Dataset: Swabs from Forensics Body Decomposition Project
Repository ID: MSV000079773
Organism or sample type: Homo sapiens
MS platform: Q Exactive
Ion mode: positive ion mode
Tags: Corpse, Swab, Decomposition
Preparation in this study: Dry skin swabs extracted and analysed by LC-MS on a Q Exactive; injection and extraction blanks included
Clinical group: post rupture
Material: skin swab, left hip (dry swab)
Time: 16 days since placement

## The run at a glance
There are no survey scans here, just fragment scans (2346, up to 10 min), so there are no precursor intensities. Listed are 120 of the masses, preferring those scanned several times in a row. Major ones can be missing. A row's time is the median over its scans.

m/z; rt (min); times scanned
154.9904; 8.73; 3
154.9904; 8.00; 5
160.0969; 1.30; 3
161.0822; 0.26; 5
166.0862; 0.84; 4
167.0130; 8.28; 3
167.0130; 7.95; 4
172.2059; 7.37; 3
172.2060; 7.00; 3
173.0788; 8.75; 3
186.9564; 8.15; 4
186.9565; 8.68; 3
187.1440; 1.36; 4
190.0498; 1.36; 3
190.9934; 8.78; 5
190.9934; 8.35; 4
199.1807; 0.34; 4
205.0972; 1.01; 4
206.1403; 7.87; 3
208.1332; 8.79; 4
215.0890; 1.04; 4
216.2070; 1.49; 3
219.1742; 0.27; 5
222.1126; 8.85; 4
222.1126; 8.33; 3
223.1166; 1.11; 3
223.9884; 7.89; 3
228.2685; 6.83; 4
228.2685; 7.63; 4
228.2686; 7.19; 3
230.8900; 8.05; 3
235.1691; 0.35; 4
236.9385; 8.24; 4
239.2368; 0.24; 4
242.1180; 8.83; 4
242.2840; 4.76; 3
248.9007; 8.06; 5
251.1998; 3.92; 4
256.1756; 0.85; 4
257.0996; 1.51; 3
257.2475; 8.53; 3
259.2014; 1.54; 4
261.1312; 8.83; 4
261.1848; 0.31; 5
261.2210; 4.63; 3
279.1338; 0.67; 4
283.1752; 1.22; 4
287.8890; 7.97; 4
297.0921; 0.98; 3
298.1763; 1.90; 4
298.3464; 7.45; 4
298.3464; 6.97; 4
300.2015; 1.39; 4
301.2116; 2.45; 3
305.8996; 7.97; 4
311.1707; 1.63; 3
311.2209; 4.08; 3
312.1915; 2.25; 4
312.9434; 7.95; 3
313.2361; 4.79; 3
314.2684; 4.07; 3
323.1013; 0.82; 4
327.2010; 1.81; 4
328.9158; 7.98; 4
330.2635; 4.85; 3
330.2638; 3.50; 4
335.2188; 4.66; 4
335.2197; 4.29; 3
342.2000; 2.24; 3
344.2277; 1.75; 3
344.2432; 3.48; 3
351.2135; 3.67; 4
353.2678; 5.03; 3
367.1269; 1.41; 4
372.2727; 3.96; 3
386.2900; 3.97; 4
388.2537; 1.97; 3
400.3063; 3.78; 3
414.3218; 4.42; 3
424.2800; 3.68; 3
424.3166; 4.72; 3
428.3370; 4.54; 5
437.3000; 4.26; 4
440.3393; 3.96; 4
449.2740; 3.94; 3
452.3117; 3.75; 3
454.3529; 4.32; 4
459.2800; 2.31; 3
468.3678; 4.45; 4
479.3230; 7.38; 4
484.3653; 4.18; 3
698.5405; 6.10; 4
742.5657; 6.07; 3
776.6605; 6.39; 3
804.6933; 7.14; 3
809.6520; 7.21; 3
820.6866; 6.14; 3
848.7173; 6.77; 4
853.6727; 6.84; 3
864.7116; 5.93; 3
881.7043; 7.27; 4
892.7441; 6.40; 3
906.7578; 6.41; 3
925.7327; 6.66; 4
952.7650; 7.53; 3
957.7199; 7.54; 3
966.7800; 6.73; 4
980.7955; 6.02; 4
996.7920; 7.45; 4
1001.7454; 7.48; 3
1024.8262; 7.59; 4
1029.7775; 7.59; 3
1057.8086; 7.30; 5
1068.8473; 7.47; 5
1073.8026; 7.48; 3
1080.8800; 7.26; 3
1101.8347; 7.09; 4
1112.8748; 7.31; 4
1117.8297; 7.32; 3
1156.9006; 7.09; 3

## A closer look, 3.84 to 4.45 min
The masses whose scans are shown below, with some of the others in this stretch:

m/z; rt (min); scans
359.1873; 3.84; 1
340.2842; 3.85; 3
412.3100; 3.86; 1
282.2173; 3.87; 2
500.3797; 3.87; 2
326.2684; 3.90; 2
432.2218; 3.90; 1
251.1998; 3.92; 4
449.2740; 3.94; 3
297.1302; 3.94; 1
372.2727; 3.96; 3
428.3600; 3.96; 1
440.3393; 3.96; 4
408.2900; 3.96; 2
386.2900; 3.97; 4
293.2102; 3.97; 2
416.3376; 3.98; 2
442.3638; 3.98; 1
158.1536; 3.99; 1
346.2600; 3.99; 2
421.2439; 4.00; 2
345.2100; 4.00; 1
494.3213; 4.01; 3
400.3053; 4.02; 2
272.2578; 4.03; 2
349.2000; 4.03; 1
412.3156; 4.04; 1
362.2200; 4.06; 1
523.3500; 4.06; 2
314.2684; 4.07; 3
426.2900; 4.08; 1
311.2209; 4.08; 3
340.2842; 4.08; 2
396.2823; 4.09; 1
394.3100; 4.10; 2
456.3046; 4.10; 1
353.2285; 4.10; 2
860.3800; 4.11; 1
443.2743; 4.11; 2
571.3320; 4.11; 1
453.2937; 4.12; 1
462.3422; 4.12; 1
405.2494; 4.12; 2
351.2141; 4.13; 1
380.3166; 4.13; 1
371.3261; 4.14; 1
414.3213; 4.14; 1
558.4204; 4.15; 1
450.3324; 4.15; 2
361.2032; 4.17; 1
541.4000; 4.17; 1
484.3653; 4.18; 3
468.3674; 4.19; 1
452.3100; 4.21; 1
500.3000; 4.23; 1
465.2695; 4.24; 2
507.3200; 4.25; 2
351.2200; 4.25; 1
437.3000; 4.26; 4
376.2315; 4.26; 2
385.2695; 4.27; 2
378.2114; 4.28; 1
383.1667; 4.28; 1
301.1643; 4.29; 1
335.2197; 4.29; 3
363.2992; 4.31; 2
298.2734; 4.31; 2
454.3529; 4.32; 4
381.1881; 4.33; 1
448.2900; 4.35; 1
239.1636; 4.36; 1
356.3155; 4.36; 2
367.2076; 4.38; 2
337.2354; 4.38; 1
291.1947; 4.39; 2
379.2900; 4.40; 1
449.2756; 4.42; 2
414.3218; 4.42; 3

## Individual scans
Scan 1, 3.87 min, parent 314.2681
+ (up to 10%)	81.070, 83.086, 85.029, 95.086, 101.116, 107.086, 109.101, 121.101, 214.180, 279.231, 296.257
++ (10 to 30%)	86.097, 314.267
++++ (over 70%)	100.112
The ion is C18H36NO3+. (p = 1.00).
Peaks:
314.267 = precursor
214.180 = C12H24NO2+
95.086 = C7H11+
85.029 = C4H5O2+
81.070 = C6H9+

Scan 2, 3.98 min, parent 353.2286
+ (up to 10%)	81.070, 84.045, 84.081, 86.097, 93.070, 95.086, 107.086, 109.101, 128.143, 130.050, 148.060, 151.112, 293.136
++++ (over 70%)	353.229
Low-mass fragments fit 130.050 C5H8NO3+, 128.143 C8H18N+, 109.101 C8H13+, 107.086 C8H11+, 95.086 C7H11+, 93.070 C7H9+, 86.097 C5H12N+, 84.081 C5H10N+, 84.045 C4H6NO+, 81.070 C6H9+. Often a marker: 86.097 (leucine or isoleucine immonium), 84.081 (lysine or pipecolate immonium), 84.045 (glutamate or glutamine fragment); isomers are possible. No formula scored well. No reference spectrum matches.

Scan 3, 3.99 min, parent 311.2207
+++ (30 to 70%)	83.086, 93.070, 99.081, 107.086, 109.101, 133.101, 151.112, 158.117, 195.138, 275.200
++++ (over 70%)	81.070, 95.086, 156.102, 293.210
Neutral losses: H2O to 293.210, 2 H2O to 275.200. Low-mass fragments fit 133.101 C10H13+, 109.101 C8H13+, 107.086 C8H11+, 99.081 C6H11O+, 95.086 C7H11+, 93.070 C7H9+, 83.086 C6H11+, 81.070 C6H9+. No formula scored well. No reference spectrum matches.

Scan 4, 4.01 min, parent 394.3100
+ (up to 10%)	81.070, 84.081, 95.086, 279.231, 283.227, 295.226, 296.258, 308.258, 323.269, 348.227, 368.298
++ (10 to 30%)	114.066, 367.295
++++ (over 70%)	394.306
Low-mass fragments fit 95.086 C7H11+, 84.081 C5H10N+, 81.070 C6H9+. Often a marker: 84.081 (lysine or pipecolate immonium); isomers are possible. No formula scored well. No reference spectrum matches.

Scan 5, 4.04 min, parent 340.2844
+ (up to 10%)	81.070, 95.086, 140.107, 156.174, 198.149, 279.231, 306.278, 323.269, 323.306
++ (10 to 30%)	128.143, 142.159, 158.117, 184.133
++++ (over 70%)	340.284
The ion is C20H38NO3+. (p = 0.98).
Peaks:
340.284 = precursor
279.231 = C18H31O2+ (loss of C2H7NO)
198.149 = C11H20NO2+
184.133 = C10H18NO2+
158.117 = C8H16NO2+
156.174 = C10H22N+
142.159 = C9H20N+
140.107 = C8H14NO+
128.143 = C8H18N+
95.086 = C7H11+
81.070 = C6H9+

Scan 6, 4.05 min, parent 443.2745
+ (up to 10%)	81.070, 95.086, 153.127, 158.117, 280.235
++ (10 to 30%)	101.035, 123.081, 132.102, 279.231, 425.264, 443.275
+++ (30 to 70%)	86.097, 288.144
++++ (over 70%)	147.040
Neutral losses: H2O to 425.264. Low-mass fragments fit 101.035 C3H5N2O2+, 95.086 C7H11+, 86.097 C5H12N+, 81.070 C6H9+. Often a marker: 86.097 (leucine or isoleucine immonium); isomers are possible. No formula scored well. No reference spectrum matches.

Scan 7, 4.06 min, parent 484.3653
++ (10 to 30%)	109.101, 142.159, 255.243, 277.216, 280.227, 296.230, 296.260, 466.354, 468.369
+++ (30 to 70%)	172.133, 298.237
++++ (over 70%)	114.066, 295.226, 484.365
Neutral losses: H2O to 466.354. Low-mass fragments fit 142.159 C9H20N+, 109.101 C8H13+. No formula scored well. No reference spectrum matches.

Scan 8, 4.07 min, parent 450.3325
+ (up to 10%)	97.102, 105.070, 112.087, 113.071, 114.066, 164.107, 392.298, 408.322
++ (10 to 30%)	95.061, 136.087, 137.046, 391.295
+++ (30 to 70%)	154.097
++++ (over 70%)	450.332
Ion formula probably C25H44N3O4+. (p = 0.59).
Peaks:
450.332 = precursor
408.322 = C23H42N3O3+ (loss of C2H2O)
391.295 = C23H39N2O3+ (loss of C2H5NO)
164.107 = C10H14NO+
154.097 = C7H12N3O+
136.087 = C7H10N3+
114.066 = C4H8N3O+
113.071 = C5H9N2O+
112.087 = C5H10N3+
105.070 = C8H9+
97.102 = C7H13+
95.061 = C5H7N2+

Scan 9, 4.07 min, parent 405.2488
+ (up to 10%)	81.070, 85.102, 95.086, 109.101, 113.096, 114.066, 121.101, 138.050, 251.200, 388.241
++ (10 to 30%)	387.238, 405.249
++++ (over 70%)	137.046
C21H33N4O4+; most likely C21H32N4O4 as [M+H]+. No structure assigned. (p = 0.79).
Peaks:
405.249 = precursor
387.238 = C21H31N4O3+ (loss of H2O)
137.046 = C5H5N4O+
Candidates for C21H32N4O4 [M+H]+, with the chance of each:
0.07 O=C(O)CCCCCCCCCCCCCCC(=O)n1cnc2c(=O)[nH]cnc21 (in silico)
0.03 CCCCCCC(C(=O)CCCCCCCC(=O)O)n1cnc2c(=O)[nH]cnc21 (in silico)
0.90 none of these

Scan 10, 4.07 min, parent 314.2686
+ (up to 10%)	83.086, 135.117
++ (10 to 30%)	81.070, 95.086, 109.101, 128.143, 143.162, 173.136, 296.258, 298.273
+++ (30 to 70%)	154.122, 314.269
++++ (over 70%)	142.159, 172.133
The ion is C18H36NO3+. (p = 0.99).
Peaks:
314.269 = precursor
296.258 = C18H34NO2+ (loss of H2O)
172.133 = C9H18NO2+
154.122 = C9H16NO+
142.159 = C9H20N+
135.117 = C10H15+
128.143 = C8H18N+
109.101 = C8H13+
95.086 = C7H11+
83.086 = C6H11+
81.070 = C6H9+

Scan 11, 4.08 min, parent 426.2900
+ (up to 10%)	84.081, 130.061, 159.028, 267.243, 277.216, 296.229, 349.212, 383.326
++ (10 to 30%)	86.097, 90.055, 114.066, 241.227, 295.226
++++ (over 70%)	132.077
Low-mass fragments fit 90.055 C3H8NO2+, 86.097 C5H12N+, 84.081 C5H10N+. No formula scored well. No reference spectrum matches.

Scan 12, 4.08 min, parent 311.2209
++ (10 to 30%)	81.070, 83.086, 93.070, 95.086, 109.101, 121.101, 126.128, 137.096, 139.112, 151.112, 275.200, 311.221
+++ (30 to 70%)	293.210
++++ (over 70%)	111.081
The ion is C18H31O4+. (p = 1.00).
Peaks:
311.221 = precursor
293.210 = C18H29O3+ (loss of H2O)
275.200 = C18H27O2+ (loss of 2 H2O)
151.112 = C10H15O+
139.112 = C9H15O+
137.096 = C9H13O+
121.101 = C9H13+
111.081 = C7H11O+
109.101 = C8H13+
95.086 = C7H11+
93.070 = C7H9+
83.086 = C6H11+
81.070 = C6H9+

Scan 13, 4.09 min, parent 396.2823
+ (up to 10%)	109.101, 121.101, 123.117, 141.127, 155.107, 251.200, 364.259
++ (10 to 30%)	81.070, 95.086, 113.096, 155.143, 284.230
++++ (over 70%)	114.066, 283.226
Low-mass fragments fit 123.117 C9H15+, 121.101 C9H13+, 114.066 C4H8N3O+, 109.101 C8H13+, 95.086 C7H11+, 81.070 C6H9+. No formula scored well. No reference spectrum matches.

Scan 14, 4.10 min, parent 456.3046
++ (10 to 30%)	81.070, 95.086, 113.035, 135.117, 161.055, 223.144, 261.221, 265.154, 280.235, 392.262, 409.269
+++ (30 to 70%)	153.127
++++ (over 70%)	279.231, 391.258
Low-mass fragments fit 135.117 C10H15+, 113.035 C4H5N2O2+, 95.086 C7H11+, 81.070 C6H9+. No formula scored well. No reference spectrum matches.

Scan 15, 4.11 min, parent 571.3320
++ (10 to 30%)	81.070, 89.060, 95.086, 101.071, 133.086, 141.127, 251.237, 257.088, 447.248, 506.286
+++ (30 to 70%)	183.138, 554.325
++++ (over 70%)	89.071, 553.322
Neutral losses: H2O to 553.322. Low-mass fragments fit 101.071 C4H9N2O+, 95.086 C7H11+, 89.071 C3H9N2O+, 89.060 C4H9O2+, 81.070 C6H9+. Often a marker: 89.060 (polyethylene glycol unit); isomers are possible. Ranked ion formulas (unconfirmed): C27H47N4O9+, score 0.13. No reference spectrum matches.

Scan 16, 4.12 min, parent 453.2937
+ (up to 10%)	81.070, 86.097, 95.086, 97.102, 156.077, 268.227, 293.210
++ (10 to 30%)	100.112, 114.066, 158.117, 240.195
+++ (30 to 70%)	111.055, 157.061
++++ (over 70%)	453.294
Ion formula probably C24H41N2O6+. (p = 0.76).
Peaks:
453.294 = precursor
293.210 = C18H29O3+
268.227 = C16H30NO2+
240.195 = C14H26NO2+
158.117 = C8H16NO2+
157.061 = C6H9N2O3+
111.055 = C5H7N2O+
100.112 = C6H14N+
97.102 = C7H13+
95.086 = C7H11+
86.097 = C5H12N+
81.070 = C6H9+

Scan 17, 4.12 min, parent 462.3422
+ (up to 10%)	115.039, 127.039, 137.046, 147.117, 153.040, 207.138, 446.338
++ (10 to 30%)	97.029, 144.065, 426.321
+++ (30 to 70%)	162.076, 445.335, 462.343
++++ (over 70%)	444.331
C24H48NO7+; most likely C24H47NO7 as [M+H]+. No structure assigned. (p = 0.97).
Peaks:
462.343 = precursor
444.331 = C24H46NO6+ (loss of H2O)
426.321 = C24H44NO5+ (loss of 2 H2O)
207.138 = C13H19O2+
162.076 = C6H12NO4+
153.040 = C4H9O6+
147.117 = C11H15+
144.065 = C6H10NO3+
137.046 = C4H9O5+
127.039 = C6H7O3+
115.039 = C5H7O3+
97.029 = C5H5O2+

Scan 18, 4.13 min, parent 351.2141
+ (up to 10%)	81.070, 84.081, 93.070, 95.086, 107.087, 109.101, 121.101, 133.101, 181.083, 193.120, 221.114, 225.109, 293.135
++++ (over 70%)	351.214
Low-mass fragments fit 133.101 C10H13+, 121.101 C9H13+, 109.101 C8H13+, 95.086 C7H11+, 93.070 C7H9+, 84.081 C5H10N+, 81.070 C6H9+. Often a marker: 84.081 (lysine or pipecolate immonium); isomers are possible. No formula scored well. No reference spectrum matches.

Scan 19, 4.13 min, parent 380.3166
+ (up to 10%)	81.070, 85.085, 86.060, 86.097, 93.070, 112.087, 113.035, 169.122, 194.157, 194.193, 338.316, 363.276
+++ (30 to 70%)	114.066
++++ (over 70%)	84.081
Low-mass fragments fit 86.060 C4H8NO+, 84.081 C5H10N+. Often a marker: 84.081 (lysine or pipecolate immonium); isomers are possible. No formula scored well. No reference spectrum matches.

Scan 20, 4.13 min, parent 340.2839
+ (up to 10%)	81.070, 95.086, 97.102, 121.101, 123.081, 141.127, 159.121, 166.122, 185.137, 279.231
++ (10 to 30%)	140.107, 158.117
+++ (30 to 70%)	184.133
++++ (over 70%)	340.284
The ion is C20H38NO3+. (p = 0.99).
Peaks:
340.284 = precursor
279.231 = C18H31O2+ (loss of C2H7NO)
184.133 = C10H18NO2+
166.122 = C10H16NO+
158.117 = C8H16NO2+
141.127 = C9H17O+
140.107 = C8H14NO+
123.081 = C8H11O+
97.102 = C7H13+
95.086 = C7H11+
81.070 = C6H9+

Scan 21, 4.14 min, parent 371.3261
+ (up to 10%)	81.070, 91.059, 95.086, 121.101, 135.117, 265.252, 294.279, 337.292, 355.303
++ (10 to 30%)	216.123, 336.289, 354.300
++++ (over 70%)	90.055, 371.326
The ion is C21H43N2O3+. (p = 1.00). Class: Carboxylic acids and derivatives.
Peaks:
371.326 = precursor
354.300 = C21H40NO3+ (loss of NH3)
336.289 = C21H38NO2+ (loss of H2O + NH3)
294.279 = C19H36NO+ (loss of C2H7NO2)
135.117 = C10H15+
121.101 = C9H13+
95.086 = C7H11+
90.055 = C3H8NO2+
81.070 = C6H9+

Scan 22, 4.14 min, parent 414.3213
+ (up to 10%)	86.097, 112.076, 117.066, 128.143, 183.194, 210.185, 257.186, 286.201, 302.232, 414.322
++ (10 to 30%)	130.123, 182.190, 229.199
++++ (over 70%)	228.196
Ranked ion formulas (unconfirmed): C23H44NO5+, score 0.71. Top candidate: [M+H]+ of C23H43NO5. Assuming C23H44NO5+: assigned product ions: 302.232 C16H32NO4+, 228.196 C13H26NO2+, 182.190 C12H24N+, 130.123 C7H16NO+. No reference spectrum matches.

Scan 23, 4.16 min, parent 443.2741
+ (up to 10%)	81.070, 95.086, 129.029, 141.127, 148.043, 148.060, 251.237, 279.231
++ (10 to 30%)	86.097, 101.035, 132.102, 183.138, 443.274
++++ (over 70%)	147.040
Low-mass fragments fit 101.035 C3H5N2O2+, 95.086 C7H11+, 86.097 C5H12N+, 81.070 C6H9+. Often a marker: 86.097 (leucine or isoleucine immonium); isomers are possible. No formula scored well. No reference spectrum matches.

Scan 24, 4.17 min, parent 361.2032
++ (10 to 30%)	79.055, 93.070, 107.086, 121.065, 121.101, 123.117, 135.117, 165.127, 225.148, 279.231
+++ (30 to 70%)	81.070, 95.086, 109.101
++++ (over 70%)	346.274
Ion formula probably C21H29O5+. (p = 0.82).
Peaks:
225.148 = C13H21O3+
165.127 = C11H17O+
135.117 = C10H15+
123.117 = C9H15+
121.101 = C9H13+
121.065 = C8H9O+
109.101 = C8H13+
107.086 = C8H11+
95.086 = C7H11+
93.070 = C7H9+
81.070 = C6H9+
79.055 = C6H7+

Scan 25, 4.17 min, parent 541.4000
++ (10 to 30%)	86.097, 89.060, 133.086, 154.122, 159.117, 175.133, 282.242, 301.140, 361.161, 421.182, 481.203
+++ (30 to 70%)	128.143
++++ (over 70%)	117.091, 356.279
Low-mass fragments fit 159.117 C12H15+, 128.143 C8H18N+, 89.060 C4H9O2+, 86.097 C5H12N+. Often a marker: 89.060 (polyethylene glycol unit); isomers are possible. No formula scored well. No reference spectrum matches.

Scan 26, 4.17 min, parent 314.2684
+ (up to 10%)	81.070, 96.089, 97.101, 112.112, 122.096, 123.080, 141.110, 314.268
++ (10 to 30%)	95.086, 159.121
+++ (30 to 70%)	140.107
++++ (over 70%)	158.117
The ion is C18H36NO3+. (p = 1.00).
Peaks:
314.268 = precursor
158.117 = C8H16NO2+
140.107 = C8H14NO+
97.101 = C7H13+
95.086 = C7H11+

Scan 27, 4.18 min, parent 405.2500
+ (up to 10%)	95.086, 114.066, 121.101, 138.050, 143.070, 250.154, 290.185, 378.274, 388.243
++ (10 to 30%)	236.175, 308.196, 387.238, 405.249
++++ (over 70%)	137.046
C21H33N4O4+; most likely C21H32N4O4 as [M+H]+. No structure assigned. A better scan would help confirm this. (p = 0.71).
Peaks:
405.249 = precursor
387.238 = C21H31N4O3+ (loss of H2O)
308.196 = C16H26N3O3+ (loss of C5H7NO)
290.185 = C16H24N3O2+
236.175 = C13H22N3O+
143.070 = C7H11O3+
137.046 = C5H5N4O+
114.066 = C4H8N3O+

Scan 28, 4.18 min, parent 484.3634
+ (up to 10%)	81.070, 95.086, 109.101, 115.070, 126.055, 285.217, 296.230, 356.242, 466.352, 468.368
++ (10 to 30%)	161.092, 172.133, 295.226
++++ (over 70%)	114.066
Low-mass fragments fit 161.092 C6H13N2O3+, 109.101 C8H13+. Ranked ion formulas (unconfirmed): C28H46N5O2+, score 0.14. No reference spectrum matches.

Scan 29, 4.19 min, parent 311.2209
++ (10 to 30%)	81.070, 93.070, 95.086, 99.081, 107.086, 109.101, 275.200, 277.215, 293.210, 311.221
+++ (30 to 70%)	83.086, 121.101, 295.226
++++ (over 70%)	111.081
The ion is C18H31O4+. (p = 1.00). Class: Fatty Acyls.
Peaks:
311.221 = precursor
293.210 = C18H29O3+ (loss of H2O)
275.200 = C18H27O2+ (loss of 2 H2O)
121.101 = C9H13+
111.081 = C7H11O+
109.101 = C8H13+
107.086 = C8H11+
99.081 = C6H11O+
95.086 = C7H11+
93.070 = C7H9+
83.086 = C6H11+
81.070 = C6H9+

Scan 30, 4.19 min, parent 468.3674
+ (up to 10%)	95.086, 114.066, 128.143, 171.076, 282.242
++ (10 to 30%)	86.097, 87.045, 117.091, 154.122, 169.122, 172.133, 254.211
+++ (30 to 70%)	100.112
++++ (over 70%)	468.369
Ranked ion formulas (unconfirmed): C27H50NO5+, score 0.82. Assuming C27H50NO5+: assigned ions: 282.242 C17H32NO2+, 254.211 C15H28NO2+, 172.133 C9H18NO2+, 169.122 C10H17O2+, 154.122 C9H16NO+, 117.091 C6H13O2+, 95.086 C7H11+, 87.045 C4H7O2+. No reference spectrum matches.

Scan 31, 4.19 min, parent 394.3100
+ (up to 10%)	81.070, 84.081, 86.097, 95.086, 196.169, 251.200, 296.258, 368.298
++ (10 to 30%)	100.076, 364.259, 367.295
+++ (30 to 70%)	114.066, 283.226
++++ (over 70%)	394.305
Low-mass fragments fit 100.076 C5H10NO+, 95.086 C7H11+, 86.097 C5H12N+, 84.081 C5H10N+, 81.070 C6H9+. No formula scored well. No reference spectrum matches.

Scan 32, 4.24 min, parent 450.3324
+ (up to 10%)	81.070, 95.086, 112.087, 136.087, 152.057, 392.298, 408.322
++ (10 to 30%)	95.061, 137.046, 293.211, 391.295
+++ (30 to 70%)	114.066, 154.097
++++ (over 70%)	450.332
Ion formula probably C25H44N3O4+. (p = 0.59).
Peaks:
450.332 = precursor
408.322 = C23H42N3O3+ (loss of C2H2O)
391.295 = C23H39N2O3+ (loss of C2H5NO)
293.211 = C18H29O3+
154.097 = C7H12N3O+
136.087 = C7H10N3+
114.066 = C4H8N3O+
112.087 = C5H10N3+
95.086 = C7H11+
95.061 = C5H7N2+
81.070 = C6H9+

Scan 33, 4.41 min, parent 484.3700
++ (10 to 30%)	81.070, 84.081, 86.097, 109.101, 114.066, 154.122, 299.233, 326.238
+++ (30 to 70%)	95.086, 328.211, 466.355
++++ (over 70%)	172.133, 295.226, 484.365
Low-mass fragments fit 109.101 C8H13+, 95.086 C7H11+, 86.097 C5H12N+, 84.081 C5H10N+, 81.070 C6H9+. Often a marker: 86.097 (leucine or isoleucine immonium), 84.081 (lysine or pipecolate immonium); isomers are possible. No formula scored well. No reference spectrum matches.

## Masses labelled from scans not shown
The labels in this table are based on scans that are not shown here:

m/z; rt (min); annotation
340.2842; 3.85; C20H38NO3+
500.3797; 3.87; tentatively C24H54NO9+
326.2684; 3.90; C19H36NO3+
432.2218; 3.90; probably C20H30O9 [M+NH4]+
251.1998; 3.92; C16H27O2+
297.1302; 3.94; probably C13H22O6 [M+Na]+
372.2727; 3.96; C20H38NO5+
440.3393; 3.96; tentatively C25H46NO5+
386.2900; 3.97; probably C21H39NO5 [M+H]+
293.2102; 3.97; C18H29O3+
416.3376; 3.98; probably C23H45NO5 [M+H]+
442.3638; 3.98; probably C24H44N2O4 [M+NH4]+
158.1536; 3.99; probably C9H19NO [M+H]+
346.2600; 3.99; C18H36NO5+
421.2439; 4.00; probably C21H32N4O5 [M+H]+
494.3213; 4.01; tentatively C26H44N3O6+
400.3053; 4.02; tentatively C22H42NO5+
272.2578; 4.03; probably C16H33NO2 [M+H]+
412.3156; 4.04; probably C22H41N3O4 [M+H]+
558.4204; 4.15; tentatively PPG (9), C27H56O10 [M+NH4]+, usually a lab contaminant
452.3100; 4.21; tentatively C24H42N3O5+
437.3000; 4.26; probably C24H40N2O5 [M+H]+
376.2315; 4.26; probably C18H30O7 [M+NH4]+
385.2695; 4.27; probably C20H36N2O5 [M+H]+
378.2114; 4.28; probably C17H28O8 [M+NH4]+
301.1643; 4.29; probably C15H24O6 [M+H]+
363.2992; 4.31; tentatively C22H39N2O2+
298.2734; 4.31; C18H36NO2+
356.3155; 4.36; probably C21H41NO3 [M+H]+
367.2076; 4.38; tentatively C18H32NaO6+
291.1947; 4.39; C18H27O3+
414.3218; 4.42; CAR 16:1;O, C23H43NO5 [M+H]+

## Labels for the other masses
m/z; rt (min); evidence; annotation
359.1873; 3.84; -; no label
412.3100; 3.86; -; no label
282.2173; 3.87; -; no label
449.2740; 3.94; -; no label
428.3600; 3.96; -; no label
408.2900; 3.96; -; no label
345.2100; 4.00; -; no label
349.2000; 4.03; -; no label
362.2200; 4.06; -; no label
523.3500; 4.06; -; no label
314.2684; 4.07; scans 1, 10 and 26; C18H36NO3+
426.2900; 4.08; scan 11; no label
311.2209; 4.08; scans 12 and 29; C18H31O4+
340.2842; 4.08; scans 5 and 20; C20H38NO3+
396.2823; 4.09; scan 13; no label
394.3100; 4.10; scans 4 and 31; no label
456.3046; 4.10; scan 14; no label
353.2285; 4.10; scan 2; no label
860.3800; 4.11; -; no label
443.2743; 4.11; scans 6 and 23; no label
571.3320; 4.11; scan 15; no label
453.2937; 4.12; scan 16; tentatively C24H41N2O6+
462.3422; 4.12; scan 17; probably C24H47NO7 [M+H]+
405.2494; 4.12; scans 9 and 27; probably C21H32N4O4 [M+H]+
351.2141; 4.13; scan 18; no label
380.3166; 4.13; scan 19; no label
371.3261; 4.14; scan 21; C21H43N2O3+
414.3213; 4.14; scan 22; no label
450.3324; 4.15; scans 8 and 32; tentatively C25H44N3O4+
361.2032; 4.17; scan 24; tentatively C21H29O5+
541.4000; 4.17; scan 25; no label
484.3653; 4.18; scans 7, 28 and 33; no label
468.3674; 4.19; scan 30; no label
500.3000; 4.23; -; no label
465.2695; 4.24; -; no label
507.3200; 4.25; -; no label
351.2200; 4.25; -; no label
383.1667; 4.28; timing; probably [M+Na]+ of the molecule that gives 378.2114 (C17H28O8)
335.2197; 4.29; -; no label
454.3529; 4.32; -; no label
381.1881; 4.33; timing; probably [M+Na]+ of the molecule that gives 376.2315 (C18H30O7)
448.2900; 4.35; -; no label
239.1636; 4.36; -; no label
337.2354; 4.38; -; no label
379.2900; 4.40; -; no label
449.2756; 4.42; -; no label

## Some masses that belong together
- At 4.26 min, 2 masses probably come from one molecule, C18H30O7: 376.2315 [M+NH4]+ and 381.1881 [M+Na]+.
- At 4.28 min, 2 masses probably come from one molecule, C17H28O8: 378.2114 [M+NH4]+ and 383.1667 [M+Na]+.